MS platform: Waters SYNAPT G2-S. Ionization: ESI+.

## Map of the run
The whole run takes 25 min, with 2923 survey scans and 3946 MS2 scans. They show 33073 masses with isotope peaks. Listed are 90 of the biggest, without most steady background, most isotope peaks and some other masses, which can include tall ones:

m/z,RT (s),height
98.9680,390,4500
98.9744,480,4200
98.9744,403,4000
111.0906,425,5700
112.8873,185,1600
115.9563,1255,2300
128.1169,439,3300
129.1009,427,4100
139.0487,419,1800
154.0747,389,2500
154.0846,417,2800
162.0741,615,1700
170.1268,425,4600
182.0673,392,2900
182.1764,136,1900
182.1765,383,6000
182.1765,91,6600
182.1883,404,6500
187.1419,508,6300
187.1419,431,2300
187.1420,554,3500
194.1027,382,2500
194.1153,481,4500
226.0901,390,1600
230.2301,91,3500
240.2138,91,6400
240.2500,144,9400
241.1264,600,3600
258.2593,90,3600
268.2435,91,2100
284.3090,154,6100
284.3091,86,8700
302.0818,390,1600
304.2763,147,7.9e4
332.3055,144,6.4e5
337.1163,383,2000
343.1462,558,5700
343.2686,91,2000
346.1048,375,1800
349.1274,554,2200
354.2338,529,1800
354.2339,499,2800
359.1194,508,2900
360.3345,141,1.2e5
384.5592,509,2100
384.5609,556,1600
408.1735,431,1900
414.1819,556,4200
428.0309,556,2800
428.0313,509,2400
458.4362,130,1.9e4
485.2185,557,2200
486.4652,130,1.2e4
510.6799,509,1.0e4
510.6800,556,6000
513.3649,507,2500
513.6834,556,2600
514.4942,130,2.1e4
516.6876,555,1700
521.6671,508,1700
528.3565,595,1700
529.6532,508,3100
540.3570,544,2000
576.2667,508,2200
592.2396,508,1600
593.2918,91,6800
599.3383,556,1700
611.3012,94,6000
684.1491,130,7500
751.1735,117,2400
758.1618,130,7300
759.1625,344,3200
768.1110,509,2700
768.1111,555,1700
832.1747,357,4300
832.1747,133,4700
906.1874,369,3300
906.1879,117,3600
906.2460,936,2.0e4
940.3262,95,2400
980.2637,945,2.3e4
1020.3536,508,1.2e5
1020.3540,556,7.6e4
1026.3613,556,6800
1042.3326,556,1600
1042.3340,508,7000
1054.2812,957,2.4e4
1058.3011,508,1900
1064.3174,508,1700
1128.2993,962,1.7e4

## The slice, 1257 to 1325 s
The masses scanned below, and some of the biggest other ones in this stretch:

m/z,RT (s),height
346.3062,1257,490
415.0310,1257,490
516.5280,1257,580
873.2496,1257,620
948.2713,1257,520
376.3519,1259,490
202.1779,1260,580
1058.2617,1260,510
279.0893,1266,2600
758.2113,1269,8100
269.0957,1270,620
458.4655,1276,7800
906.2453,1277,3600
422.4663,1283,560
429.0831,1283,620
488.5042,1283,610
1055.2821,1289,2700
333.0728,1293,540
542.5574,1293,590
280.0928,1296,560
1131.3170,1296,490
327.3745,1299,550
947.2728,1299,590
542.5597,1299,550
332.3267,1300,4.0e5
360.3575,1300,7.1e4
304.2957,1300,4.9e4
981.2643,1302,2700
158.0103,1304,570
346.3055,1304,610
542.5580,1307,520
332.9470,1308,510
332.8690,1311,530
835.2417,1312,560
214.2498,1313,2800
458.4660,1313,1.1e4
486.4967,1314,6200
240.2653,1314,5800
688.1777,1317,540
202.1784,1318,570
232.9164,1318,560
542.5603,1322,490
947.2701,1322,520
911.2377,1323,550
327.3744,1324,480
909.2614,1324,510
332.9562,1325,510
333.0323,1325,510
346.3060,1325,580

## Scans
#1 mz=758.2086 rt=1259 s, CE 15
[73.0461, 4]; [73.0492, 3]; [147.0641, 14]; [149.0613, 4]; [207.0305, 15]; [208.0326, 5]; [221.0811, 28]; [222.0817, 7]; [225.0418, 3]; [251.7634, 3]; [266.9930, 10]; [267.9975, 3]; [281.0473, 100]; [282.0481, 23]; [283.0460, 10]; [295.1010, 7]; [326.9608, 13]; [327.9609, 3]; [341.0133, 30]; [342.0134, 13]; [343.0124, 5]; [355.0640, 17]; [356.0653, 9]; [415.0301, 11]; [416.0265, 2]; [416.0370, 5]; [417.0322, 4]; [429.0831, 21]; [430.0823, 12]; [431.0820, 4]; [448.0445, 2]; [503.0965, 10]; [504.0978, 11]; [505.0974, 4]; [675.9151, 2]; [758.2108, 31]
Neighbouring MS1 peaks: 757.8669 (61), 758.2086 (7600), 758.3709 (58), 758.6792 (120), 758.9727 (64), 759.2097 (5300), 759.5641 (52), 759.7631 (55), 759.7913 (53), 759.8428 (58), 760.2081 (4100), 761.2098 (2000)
Ranked ion formulas (unconfirmed): C32H40NO20+ 0.21; C39H36NO15+ 0.15.

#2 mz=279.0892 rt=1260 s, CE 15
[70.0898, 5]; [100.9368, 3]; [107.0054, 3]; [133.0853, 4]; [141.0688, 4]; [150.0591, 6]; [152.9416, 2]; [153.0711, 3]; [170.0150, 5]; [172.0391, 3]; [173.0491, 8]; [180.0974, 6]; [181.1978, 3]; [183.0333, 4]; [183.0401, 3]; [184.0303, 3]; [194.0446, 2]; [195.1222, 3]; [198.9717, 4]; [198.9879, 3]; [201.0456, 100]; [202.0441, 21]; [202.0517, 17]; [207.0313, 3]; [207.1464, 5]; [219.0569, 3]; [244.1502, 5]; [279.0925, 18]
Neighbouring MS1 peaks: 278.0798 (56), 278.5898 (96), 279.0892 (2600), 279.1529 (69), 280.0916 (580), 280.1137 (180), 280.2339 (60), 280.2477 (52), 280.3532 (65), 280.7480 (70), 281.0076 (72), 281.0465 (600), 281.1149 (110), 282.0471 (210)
[M+H]+ of C18H15OP; best candidate, uncertain: Triphenylphosphine oxide, O=P(c1ccccc1)(c1ccccc1)c1ccccc1. Confidence 0.58. Class: Benzene and substituted derivatives. A better scan would help confirm this.
Ranked candidates for C18H15OP [M+H]+: 58% Triphenylphosphine oxide, O=P(c1ccccc1)(c1ccccc1)c1ccccc1; 42% other

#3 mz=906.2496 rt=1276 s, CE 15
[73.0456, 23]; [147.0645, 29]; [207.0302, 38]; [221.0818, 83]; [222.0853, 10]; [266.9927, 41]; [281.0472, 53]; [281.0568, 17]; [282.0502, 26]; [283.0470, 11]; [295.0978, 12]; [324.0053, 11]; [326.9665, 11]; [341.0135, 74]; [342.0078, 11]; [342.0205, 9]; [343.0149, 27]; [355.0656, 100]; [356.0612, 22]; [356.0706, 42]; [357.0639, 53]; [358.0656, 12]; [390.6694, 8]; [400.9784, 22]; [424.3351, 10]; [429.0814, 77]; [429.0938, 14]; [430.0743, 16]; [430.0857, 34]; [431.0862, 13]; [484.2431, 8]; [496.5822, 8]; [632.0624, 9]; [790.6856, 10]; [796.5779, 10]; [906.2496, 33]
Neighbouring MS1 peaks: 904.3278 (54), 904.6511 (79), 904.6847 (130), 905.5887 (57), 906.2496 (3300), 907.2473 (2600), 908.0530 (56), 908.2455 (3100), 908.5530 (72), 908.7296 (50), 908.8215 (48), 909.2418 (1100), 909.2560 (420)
Likely siloxane background ion. Confidence 0.95.

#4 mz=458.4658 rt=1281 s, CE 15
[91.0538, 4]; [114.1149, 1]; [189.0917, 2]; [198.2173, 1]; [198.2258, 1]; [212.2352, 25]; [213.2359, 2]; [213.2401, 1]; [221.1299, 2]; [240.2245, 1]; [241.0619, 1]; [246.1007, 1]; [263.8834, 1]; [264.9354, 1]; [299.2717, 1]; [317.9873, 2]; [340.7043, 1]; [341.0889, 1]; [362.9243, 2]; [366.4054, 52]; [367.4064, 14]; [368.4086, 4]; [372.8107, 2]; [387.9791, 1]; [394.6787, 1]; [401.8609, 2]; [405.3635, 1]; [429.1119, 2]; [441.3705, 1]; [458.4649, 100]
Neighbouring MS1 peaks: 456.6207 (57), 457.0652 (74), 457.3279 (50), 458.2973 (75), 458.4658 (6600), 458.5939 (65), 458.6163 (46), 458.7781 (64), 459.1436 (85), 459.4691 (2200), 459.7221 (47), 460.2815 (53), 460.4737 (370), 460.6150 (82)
Best ion formula, uncertain: C32H60N+. A better scan would help confirm this. Confidence 0.79.
Ranked candidates for C32H60N [M]+: 28% benzyl-didodecyl-methylazanium, CCCCCCCCCCCC[N+](C)(CCCCCCCCCCCC)Cc1ccccc1; 15% benzyl-dimethyl-tricosylazanium, CCCCCCCCCCCCCCCCCCCCCCC[N+](C)(C)Cc1ccccc1; 3% benzyl-propyl-di(undecyl)azanium, CCCCCCCCCCC[N+](CCC)(CCCCCCCCCCC)Cc1ccccc1; 54% other

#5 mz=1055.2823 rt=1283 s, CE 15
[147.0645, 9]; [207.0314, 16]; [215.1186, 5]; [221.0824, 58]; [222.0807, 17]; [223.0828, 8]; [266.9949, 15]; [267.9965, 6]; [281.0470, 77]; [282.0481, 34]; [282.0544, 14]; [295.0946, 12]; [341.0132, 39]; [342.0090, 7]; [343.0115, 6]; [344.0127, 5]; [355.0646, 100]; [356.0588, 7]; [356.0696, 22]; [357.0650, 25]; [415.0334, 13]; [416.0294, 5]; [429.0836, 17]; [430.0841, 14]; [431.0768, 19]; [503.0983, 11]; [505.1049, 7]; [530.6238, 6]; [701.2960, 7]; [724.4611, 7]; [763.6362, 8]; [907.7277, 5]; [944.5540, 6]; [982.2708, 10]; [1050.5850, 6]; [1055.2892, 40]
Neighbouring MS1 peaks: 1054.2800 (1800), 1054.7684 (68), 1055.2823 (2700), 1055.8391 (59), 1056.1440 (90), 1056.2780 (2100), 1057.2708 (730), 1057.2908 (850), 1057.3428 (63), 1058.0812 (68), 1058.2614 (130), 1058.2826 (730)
Likely siloxane background ion. A better scan would help confirm this. Confidence 0.93.

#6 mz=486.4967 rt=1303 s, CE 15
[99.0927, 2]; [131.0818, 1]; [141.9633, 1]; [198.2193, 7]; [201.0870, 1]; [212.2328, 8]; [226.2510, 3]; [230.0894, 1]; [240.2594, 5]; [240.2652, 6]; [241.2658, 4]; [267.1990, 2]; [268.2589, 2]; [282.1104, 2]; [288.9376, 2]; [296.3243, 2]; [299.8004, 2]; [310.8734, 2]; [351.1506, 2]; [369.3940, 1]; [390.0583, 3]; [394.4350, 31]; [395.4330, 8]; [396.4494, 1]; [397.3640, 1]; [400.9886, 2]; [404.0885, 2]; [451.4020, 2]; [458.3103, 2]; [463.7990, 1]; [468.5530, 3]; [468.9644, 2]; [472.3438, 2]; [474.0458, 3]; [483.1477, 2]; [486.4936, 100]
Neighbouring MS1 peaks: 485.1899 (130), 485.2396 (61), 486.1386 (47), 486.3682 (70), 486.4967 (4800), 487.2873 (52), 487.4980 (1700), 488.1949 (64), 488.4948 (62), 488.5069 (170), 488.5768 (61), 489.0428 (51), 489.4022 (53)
Losses from the precursor: C3H9NO2 to 395.4330. By mass alone: 99.0927 C5H11N2+. Ranked ion formulas (unconfirmed): C34H64N+ 0.09.

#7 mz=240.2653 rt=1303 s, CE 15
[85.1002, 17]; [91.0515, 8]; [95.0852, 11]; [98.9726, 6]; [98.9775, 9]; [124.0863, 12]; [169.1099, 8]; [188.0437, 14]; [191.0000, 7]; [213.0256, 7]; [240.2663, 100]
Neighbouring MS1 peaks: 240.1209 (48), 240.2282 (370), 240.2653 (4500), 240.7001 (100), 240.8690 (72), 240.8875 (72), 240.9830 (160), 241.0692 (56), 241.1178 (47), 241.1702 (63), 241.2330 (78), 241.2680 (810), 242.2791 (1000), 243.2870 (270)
The ion is C16H34N+. May be an in-source fragment.

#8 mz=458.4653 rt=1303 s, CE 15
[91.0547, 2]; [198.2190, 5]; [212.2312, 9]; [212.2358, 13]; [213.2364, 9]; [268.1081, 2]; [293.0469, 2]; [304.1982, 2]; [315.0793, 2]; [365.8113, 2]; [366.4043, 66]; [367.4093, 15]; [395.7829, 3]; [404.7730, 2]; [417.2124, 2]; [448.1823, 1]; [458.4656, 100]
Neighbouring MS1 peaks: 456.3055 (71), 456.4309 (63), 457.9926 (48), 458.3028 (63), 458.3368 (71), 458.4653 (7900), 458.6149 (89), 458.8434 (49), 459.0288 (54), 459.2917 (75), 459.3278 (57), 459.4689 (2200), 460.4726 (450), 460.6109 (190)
Best ion formula, uncertain: C32H60N+. A better scan would help confirm this. Confidence 0.72.
Ranked candidates for C32H60N [M]+: 24% benzyl-didodecyl-methylazanium, CCCCCCCCCCCC[N+](C)(CCCCCCCCCCCC)Cc1ccccc1; 13% benzyl-dimethyl-tricosylazanium, CCCCCCCCCCCCCCCCCCCCCCC[N+](C)(C)Cc1ccccc1; 63% other

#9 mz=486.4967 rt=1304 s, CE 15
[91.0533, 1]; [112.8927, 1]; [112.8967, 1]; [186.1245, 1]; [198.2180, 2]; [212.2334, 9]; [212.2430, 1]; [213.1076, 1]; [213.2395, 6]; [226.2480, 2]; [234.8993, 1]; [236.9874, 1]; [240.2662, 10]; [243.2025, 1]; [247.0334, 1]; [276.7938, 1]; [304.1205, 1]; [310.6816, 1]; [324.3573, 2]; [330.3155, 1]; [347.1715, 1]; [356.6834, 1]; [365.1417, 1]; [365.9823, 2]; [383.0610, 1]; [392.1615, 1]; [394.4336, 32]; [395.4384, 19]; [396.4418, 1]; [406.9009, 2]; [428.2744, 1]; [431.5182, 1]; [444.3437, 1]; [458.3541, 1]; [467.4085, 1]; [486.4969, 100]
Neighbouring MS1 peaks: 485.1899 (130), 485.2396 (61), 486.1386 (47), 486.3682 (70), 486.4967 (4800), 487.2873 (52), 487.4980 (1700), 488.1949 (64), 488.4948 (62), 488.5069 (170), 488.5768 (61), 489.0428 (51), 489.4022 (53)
Best ion formula, uncertain: C34H64N+. A better scan would help confirm this.

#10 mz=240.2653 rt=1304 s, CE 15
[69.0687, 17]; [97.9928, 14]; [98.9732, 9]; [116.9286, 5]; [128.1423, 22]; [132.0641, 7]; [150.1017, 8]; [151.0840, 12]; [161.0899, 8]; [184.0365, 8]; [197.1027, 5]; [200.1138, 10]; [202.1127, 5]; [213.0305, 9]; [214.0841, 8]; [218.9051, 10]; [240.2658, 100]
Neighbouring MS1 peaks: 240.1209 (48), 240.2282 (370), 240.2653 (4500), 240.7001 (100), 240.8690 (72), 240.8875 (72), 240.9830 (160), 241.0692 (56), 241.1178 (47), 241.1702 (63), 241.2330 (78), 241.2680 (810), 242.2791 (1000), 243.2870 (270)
The ion is C16H34N+. May be an in-source fragment.

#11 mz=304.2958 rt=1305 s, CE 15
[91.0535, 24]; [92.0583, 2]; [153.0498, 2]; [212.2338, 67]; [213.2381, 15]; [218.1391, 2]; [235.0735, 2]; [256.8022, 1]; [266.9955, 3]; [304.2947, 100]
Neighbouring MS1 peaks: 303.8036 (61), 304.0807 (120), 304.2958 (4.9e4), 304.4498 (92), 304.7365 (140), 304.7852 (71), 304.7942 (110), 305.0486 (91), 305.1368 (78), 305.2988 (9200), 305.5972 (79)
Best ion formula, uncertain: C21H38N+. A better scan would help confirm this.

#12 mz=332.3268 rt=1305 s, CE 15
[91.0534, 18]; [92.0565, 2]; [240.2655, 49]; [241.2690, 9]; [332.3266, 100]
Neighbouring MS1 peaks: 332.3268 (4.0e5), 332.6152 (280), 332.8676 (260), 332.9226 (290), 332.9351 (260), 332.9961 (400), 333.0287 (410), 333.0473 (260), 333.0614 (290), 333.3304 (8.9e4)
[M]+ of C23H42N: Benzyl-dimethyl-tetradecylammonium, CCCCCCCCCCCCCC[N+](C)(C)Cc1ccccc1, or an isomer much like it. Confidence 0.90. Class: Benzene and substituted derivatives. A better scan would help confirm this.

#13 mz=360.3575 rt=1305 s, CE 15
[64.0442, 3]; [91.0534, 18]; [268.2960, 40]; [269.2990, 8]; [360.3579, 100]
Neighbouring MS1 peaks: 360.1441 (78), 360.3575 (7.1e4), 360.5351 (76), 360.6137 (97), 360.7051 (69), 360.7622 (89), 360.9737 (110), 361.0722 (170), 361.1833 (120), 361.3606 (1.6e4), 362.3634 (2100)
Peaks explained: 268.2960 C18H38N+, 91.0534 C7H7+. [M]+ of C25H46N; probably Cetalkonium, CCCCCCCCCCCCCCCC[N+](C)(C)Cc1ccccc1 or a near isomer. Confidence 0.80. Class: Benzene and substituted derivatives.

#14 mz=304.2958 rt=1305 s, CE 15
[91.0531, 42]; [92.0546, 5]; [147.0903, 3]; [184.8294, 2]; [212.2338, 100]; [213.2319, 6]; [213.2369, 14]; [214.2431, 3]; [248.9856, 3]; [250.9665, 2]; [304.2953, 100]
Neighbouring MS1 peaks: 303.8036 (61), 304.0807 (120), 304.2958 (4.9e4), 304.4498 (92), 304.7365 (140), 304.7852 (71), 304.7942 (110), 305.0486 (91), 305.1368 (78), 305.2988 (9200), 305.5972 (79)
The ion is C21H38N+. A better scan would help confirm this.

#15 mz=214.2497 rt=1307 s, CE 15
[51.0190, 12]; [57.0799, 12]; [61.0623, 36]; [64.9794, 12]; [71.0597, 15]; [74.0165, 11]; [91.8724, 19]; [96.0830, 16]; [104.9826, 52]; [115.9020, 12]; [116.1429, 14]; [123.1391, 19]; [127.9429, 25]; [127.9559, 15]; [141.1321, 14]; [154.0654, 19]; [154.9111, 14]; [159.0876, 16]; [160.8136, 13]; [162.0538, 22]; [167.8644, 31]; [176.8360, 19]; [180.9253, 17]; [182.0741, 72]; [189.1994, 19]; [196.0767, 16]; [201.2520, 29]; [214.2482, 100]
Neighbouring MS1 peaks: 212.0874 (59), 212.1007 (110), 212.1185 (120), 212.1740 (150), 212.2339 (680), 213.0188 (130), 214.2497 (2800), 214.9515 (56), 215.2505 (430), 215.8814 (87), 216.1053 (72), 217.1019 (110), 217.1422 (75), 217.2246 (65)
No confident match or formula.

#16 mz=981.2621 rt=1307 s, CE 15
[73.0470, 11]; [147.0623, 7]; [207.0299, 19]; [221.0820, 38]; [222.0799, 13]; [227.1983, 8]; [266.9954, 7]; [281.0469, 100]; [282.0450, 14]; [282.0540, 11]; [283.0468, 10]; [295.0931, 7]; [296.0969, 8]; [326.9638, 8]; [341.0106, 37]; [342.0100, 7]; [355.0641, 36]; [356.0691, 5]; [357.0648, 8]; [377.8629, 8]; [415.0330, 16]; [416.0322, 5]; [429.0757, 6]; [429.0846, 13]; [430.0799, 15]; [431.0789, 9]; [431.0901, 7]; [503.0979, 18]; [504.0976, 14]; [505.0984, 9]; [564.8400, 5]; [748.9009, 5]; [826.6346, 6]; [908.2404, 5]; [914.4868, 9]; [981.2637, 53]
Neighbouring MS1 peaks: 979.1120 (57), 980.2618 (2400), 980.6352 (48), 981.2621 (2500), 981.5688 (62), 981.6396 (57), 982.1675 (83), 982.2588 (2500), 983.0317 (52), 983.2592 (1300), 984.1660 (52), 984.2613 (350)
Likely siloxane background ion. A better scan would help confirm this. Confidence 0.93.

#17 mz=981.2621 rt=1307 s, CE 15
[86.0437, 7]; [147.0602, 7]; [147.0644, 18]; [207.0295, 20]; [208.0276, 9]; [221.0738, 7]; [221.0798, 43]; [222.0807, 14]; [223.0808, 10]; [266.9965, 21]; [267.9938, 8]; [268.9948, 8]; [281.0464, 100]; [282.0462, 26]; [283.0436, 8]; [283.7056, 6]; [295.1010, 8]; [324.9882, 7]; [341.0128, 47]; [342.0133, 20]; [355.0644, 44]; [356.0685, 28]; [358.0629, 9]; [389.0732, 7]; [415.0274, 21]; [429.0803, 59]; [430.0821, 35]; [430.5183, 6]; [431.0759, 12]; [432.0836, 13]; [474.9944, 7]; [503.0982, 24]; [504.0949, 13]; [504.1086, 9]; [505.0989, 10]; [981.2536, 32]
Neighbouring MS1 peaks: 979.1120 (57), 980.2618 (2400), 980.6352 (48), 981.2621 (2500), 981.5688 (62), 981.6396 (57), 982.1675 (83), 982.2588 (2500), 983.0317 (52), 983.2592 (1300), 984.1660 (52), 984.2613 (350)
Likely siloxane background ion. A better scan would help confirm this. Confidence 0.93.

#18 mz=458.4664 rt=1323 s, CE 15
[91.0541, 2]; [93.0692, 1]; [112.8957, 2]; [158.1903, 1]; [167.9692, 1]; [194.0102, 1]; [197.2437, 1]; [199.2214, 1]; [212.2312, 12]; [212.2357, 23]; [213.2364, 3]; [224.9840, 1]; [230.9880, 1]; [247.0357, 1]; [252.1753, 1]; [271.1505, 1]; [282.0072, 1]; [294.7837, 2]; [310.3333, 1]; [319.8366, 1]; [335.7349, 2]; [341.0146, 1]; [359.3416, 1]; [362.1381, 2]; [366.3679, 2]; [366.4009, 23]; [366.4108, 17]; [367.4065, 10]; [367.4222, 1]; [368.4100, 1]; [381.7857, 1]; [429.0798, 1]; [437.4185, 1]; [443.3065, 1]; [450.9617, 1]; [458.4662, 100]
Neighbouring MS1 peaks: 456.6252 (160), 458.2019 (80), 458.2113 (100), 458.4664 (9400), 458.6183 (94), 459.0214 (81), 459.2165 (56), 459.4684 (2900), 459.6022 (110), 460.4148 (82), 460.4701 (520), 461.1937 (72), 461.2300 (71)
Best ion formula, uncertain: C32H60N+. A better scan would help confirm this.

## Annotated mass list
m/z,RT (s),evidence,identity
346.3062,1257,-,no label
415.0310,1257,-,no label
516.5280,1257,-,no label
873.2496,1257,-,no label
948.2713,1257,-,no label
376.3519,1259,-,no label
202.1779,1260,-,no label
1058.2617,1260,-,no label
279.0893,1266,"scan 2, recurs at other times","tentatively Triphenylphosphine oxide, C18H15OP [M+H]+, usually a lab contaminant (perhaps background, or a peak's tail)"
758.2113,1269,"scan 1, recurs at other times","no label (perhaps background, or a peak's tail)"
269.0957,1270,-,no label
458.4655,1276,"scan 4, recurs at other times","tentatively C32H60N+ (perhaps background, or a peak's tail)"
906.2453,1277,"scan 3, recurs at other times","probably a siloxane background ion (perhaps background, or a peak's tail)"
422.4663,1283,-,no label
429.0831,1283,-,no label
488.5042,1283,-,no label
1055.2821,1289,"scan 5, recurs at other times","probably a siloxane background ion (perhaps background, or a peak's tail)"
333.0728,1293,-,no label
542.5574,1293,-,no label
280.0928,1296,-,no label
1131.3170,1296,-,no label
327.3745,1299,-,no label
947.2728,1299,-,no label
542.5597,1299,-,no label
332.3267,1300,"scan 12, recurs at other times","likely Benzyl-dimethyl-tetradecylammonium or an isomer, C23H42N [M]+, usually a lab contaminant (perhaps background, or a peak's tail)"
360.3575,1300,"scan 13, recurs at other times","likely Cetalkonium or an isomer, C25H46N [M]+, usually a lab contaminant (perhaps background, or a peak's tail)"
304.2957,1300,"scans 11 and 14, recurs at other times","tentatively C21H38N+ (perhaps background, or a peak's tail)"
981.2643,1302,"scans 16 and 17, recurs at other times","probably a siloxane background ion (perhaps background, or a peak's tail)"
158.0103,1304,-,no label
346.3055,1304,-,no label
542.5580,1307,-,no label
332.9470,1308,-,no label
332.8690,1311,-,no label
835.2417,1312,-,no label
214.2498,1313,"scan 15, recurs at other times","no label (perhaps background, or a peak's tail)"
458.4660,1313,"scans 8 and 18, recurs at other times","tentatively C32H60N+ (perhaps background, or a peak's tail)"
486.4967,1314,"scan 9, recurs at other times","tentatively C34H64N+ (perhaps background, or a peak's tail)"
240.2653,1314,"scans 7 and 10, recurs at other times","probably C16H34N+ (perhaps background, or a peak's tail)"
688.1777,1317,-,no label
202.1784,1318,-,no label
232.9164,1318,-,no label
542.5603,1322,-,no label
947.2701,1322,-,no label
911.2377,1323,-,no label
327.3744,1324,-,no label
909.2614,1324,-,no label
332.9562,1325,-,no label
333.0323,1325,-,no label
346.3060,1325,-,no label